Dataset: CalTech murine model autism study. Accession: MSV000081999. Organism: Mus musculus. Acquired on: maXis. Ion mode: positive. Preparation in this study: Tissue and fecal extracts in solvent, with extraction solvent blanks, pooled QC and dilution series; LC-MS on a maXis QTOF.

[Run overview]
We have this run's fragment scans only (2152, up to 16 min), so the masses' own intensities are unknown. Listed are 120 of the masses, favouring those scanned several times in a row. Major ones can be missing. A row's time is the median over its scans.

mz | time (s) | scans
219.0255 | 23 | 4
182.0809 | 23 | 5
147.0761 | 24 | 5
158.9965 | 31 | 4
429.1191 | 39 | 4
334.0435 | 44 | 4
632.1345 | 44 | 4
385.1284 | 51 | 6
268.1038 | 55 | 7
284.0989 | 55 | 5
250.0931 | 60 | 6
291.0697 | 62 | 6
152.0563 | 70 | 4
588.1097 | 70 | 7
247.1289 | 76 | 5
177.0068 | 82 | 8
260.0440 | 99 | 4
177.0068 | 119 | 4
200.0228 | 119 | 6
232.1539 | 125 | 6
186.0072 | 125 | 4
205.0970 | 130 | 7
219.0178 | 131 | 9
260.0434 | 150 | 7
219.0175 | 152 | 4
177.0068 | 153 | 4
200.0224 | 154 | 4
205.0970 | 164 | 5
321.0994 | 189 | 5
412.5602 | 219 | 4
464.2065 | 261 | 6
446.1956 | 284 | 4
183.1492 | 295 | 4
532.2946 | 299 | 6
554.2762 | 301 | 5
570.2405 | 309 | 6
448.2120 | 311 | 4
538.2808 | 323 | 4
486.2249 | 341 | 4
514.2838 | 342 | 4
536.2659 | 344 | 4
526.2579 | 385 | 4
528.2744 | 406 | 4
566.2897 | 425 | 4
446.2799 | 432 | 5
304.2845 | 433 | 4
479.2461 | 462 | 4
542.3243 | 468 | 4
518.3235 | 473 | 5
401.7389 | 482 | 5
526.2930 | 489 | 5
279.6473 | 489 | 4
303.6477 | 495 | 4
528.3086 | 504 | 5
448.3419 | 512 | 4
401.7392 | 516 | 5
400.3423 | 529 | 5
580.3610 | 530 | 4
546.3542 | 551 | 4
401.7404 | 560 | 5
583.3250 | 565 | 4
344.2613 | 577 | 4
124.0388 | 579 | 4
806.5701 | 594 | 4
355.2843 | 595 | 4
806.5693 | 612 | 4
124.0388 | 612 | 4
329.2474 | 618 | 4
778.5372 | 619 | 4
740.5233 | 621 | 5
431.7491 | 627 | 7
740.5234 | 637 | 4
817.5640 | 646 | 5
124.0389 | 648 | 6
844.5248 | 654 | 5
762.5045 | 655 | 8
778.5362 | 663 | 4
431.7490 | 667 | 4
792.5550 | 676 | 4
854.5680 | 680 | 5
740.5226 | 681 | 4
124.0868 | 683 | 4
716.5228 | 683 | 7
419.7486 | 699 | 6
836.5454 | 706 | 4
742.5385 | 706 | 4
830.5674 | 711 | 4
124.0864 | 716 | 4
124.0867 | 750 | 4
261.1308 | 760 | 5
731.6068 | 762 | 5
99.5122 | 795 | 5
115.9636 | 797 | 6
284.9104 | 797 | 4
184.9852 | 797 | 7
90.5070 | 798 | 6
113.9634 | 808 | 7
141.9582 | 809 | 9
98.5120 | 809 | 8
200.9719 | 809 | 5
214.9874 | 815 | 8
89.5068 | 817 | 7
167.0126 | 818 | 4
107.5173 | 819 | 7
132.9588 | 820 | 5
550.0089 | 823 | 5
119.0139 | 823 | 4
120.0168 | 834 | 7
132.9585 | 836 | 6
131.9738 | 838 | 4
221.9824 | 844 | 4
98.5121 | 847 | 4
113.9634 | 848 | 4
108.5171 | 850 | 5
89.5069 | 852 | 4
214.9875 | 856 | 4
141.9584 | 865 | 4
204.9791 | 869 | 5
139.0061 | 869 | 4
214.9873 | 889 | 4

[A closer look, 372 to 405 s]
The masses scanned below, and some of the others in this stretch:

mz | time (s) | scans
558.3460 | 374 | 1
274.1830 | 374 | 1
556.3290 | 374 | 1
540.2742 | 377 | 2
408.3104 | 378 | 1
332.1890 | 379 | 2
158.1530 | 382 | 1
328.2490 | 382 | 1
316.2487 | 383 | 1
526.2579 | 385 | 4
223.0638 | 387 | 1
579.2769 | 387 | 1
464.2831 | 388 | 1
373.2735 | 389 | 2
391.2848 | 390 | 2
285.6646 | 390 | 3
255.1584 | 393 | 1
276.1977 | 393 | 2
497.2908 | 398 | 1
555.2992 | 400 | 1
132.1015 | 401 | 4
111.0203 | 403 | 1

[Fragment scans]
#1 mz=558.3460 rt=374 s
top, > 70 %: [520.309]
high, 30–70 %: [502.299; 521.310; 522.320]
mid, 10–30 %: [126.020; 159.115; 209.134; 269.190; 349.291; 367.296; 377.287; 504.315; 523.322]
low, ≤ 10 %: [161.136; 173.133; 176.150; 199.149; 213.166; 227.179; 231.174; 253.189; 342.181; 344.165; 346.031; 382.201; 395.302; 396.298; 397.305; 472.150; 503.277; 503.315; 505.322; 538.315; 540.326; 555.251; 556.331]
Likely formula C29H51NO7S ([M+H]+, ion C29H52NO7S+).

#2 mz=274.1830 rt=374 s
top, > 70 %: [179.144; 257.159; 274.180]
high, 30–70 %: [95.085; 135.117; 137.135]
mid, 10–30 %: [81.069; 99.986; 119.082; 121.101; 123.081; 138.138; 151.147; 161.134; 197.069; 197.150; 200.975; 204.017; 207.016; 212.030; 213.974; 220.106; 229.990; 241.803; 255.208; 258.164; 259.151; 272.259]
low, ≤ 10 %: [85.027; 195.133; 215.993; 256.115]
No annotation.

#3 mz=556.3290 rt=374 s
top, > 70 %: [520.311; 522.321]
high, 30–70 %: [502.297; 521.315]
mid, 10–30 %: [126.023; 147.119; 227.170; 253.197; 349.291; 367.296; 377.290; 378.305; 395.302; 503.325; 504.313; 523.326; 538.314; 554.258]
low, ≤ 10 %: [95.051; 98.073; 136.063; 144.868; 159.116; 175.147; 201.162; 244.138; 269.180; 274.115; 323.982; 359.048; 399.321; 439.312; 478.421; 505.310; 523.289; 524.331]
Tentative composition C29H50NO7S+.
Assigned peaks: 520.311 C29H46NO5S+ (loss of 2 H2O) | 502.297 C29H44NO4S+ (loss of 3 H2O) | 378.305 C20H44NO3S+ (loss of C9H6O4) | 377.290 C20H41O6+ (loss of C9H9NOS) | 349.291 C23H41S+ | 253.197 C16H29S+ | 175.147 C13H19+ | 159.116 C12H15+ | 147.119 C8H19S+

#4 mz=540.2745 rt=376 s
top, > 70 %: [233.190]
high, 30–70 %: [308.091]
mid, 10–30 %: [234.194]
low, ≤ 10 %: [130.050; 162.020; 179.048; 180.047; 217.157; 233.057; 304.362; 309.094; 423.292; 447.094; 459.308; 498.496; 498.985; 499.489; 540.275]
Likely formula C26H41N3O7S ([M+H]+, ion C26H42N3O7S+). Likely class: Carboxylic acids and derivatives.
Assigned peaks: 540.275 C26H42N3O7S+ precursor | 308.091 C10H18N3O6S+ | 233.190 C16H25O+ | 130.050 C5H8NO3+

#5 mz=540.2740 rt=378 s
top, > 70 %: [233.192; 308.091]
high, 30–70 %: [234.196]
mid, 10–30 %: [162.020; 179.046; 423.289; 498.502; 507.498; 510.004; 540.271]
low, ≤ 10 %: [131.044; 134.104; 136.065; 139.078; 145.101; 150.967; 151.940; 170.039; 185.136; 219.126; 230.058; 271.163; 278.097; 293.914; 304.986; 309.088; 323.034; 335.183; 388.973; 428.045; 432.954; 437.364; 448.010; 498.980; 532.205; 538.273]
Likely formula C26H41N3O7S ([M+H]+, ion C26H42N3O7S+). Likely class: Carboxylic acids and derivatives. This scan alone may not settle the call.
Assigned peaks: 540.271 C26H42N3O7S+ precursor | 423.289 C23H41N3O2S+• | 308.091 C10H18N3O6S+ | 271.163 C13H23N2O4+ | 185.136 C11H21S+ | 179.046 C8H7N2O3+ | 145.101 C11H13+ | 131.044 C4H7N2O3+

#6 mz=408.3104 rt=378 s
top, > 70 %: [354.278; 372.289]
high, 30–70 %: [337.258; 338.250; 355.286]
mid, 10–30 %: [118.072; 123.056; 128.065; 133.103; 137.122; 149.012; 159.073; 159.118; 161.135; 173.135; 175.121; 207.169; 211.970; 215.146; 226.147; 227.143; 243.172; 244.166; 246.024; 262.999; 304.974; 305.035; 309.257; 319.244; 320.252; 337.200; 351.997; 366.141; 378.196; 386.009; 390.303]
Composition C24H42NO4+; not identified further. This scan alone may not settle the call.

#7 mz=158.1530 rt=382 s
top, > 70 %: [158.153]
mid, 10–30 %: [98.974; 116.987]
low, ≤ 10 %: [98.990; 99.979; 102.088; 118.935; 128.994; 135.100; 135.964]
Tentative composition C9H20NO+. This scan alone may not settle the call.

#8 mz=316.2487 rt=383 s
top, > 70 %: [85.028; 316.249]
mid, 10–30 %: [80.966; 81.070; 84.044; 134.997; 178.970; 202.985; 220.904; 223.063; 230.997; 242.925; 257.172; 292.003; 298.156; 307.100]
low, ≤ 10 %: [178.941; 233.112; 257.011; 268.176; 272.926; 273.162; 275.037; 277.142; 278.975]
Composition C17H34NO4+; not identified further.

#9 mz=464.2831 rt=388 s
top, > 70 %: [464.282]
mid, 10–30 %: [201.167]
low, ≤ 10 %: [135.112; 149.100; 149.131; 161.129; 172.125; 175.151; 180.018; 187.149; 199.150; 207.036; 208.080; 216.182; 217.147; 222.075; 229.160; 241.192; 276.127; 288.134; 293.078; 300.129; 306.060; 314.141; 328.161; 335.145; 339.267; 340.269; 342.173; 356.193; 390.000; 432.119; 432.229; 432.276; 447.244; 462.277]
Composition C26H42NO4S+; not identified further. This scan alone may not settle the call.

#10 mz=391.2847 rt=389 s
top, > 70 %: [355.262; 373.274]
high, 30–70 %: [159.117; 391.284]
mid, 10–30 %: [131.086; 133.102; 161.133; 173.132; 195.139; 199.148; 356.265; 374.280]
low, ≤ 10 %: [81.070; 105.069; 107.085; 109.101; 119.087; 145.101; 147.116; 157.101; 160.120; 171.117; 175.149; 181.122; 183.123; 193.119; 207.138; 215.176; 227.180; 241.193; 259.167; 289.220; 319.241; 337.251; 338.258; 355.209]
Composition C24H39O4+; not identified further. Likely class: Steroids and steroid derivatives.
Assigned peaks: 391.284 C24H39O4+ precursor | 373.274 C24H37O3+ (loss of H2O) | 355.262 C24H35O2+ (loss of 2 H2O) | 337.251 C24H33O+ (loss of 3 H2O) | 319.241 C24H31+ | 227.180 C17H23+ (loss of C7H16O4) | 207.138 C13H19O2+ (loss of C11H20O2) | 199.148 C15H19+ (loss of C9H20O4) | 181.122 C11H17O2+ | 173.132 C13H17+ | 171.117 C13H15+ | 161.133 C12H17+ | 159.117 C12H15+ | 157.101 C12H13+ | 147.116 C11H15+ | 145.101 C11H13+ | 133.102 C10H13+ | 131.086 C10H11+ | 109.101 C8H13+ | 107.085 C8H11+ | 105.069 C8H9+ | 81.070 C6H9+

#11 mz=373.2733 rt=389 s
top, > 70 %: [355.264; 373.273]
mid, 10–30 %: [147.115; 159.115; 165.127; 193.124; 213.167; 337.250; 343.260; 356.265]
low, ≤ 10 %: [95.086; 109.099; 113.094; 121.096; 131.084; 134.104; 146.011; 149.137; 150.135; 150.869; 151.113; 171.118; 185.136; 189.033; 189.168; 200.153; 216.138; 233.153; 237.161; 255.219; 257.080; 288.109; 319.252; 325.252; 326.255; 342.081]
Composition C24H37O3+; not identified further. Likely class: Steroids and steroid derivatives.
Assigned peaks: 373.273 C24H37O3+ precursor | 355.264 C24H35O2+ (loss of H2O) | 343.260 C23H35O2+ (loss of CH2O) | 337.250 C24H33O+ (loss of 2 H2O) | 325.252 C23H33O+ (loss of CH4O2) | 233.153 C15H21O2+ (loss of C9H16O) | 165.127 C11H17O+ | 131.084 C10H11+ | 95.086 C7H11+

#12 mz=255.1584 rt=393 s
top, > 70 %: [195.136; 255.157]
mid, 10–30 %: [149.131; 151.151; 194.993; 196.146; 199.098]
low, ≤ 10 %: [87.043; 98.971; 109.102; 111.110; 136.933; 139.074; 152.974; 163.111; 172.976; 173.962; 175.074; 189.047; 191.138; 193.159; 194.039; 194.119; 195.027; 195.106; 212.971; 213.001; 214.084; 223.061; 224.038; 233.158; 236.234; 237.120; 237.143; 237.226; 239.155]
Tentative composition C14H23O4+. This scan alone may not settle the call.

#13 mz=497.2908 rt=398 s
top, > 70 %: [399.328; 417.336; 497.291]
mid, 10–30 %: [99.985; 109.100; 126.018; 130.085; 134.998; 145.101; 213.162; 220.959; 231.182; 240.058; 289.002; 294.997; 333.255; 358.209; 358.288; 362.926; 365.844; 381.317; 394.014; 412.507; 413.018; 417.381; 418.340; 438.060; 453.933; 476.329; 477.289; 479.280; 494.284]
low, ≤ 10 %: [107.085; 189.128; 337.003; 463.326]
Mass differences fit H2O to 479.280, SO3 to 417.336.

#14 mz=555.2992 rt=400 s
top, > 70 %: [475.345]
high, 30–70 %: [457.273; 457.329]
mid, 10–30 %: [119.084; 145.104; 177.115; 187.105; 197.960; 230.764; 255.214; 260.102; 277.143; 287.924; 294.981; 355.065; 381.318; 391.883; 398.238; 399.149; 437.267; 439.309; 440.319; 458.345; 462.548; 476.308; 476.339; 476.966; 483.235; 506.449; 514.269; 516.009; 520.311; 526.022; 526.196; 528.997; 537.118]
Tentative composition C27H48NaO8S+. This ion alone may not settle the call. Much of the strong signal is not assigned to this ion.

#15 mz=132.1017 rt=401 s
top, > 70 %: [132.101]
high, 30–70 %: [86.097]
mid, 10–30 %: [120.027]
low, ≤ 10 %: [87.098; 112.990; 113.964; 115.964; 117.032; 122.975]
Likely formula C6H13NO2 ([M+H]+, ion C6H14NO2+). Likely class: Carboxylic acids and derivatives. This scan alone may not settle the call.
Assigned peaks: 132.101 C6H14NO2+ precursor | 86.097 C5H12N+ (loss of CH2O2)
Chance of each structure for C6H13NO2 [M+H]+: Leucine, CC(C)CC(N)C(=O)O 0.17 | Isoleucine, CCC(C)C(N)C(=O)O 0.05 | something else 0.78

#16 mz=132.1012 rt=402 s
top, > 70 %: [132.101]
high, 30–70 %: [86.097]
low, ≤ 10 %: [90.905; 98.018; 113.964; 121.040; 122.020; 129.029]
Likely formula C6H13NO2 ([M+H]+, ion C6H14NO2+). Likely class: Carboxylic acids and derivatives.
Assigned peaks: 132.101 C6H14NO2+ precursor | 86.097 C5H12N+ (loss of CH2O2)
Chance of each structure for C6H13NO2 [M+H]+: Isoleucine, CCC(C)C(N)C(=O)O 0.18 | Leucine, CC(C)CC(N)C(=O)O 0.04 | something else 0.78

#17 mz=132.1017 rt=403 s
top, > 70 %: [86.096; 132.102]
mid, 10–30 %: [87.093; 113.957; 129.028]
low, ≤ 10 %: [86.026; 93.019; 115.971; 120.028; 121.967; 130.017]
Likely formula C6H13NO2 ([M+H]+, ion C6H14NO2+). Likely class: Carboxylic acids and derivatives.
Assigned peaks: 132.102 C6H14NO2+ precursor | 86.096 C5H12N+ (loss of CH2O2)
Chance of each structure for C6H13NO2 [M+H]+: Leucine, CC(C)CC(N)C(=O)O 0.19 | Isoleucine, CCC(C)C(N)C(=O)O 0.05 | something else 0.76

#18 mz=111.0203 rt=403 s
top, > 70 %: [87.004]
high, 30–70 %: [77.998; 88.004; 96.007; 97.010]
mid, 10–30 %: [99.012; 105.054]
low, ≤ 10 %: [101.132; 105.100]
Tentative composition C2H8O3P+. This scan alone may not settle the call. Much of the strong signal is not assigned to this ion.

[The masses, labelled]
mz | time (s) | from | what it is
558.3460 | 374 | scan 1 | probably C29H51NO7S [M+H]+
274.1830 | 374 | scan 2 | unassigned
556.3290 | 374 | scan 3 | tentatively C29H50NO7S+
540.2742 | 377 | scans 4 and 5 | probably C26H41N3O7S [M+H]+
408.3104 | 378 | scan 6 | probably C24H42NO4+
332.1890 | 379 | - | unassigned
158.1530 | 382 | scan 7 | tentatively C9H20NO+
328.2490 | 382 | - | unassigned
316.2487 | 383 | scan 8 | probably C17H34NO4+
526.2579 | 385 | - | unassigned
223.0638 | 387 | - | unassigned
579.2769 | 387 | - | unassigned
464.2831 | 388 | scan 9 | probably C26H42NO4S+
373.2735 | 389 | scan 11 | C24H37O3+
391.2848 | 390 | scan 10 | C24H39O4+
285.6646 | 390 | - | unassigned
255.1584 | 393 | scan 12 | tentatively C14H23O4+
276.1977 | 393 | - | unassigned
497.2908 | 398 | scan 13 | unassigned
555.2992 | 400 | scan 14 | tentatively C27H48NaO8S+ (the spectrum may be mixed)
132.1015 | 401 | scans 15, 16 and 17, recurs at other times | probably C6H13NO2 [M+H]+ (perhaps background, or a peak's tail)
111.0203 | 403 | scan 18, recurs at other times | tentatively C2H8O3P+ (the spectrum may be mixed) (perhaps background, or a peak's tail)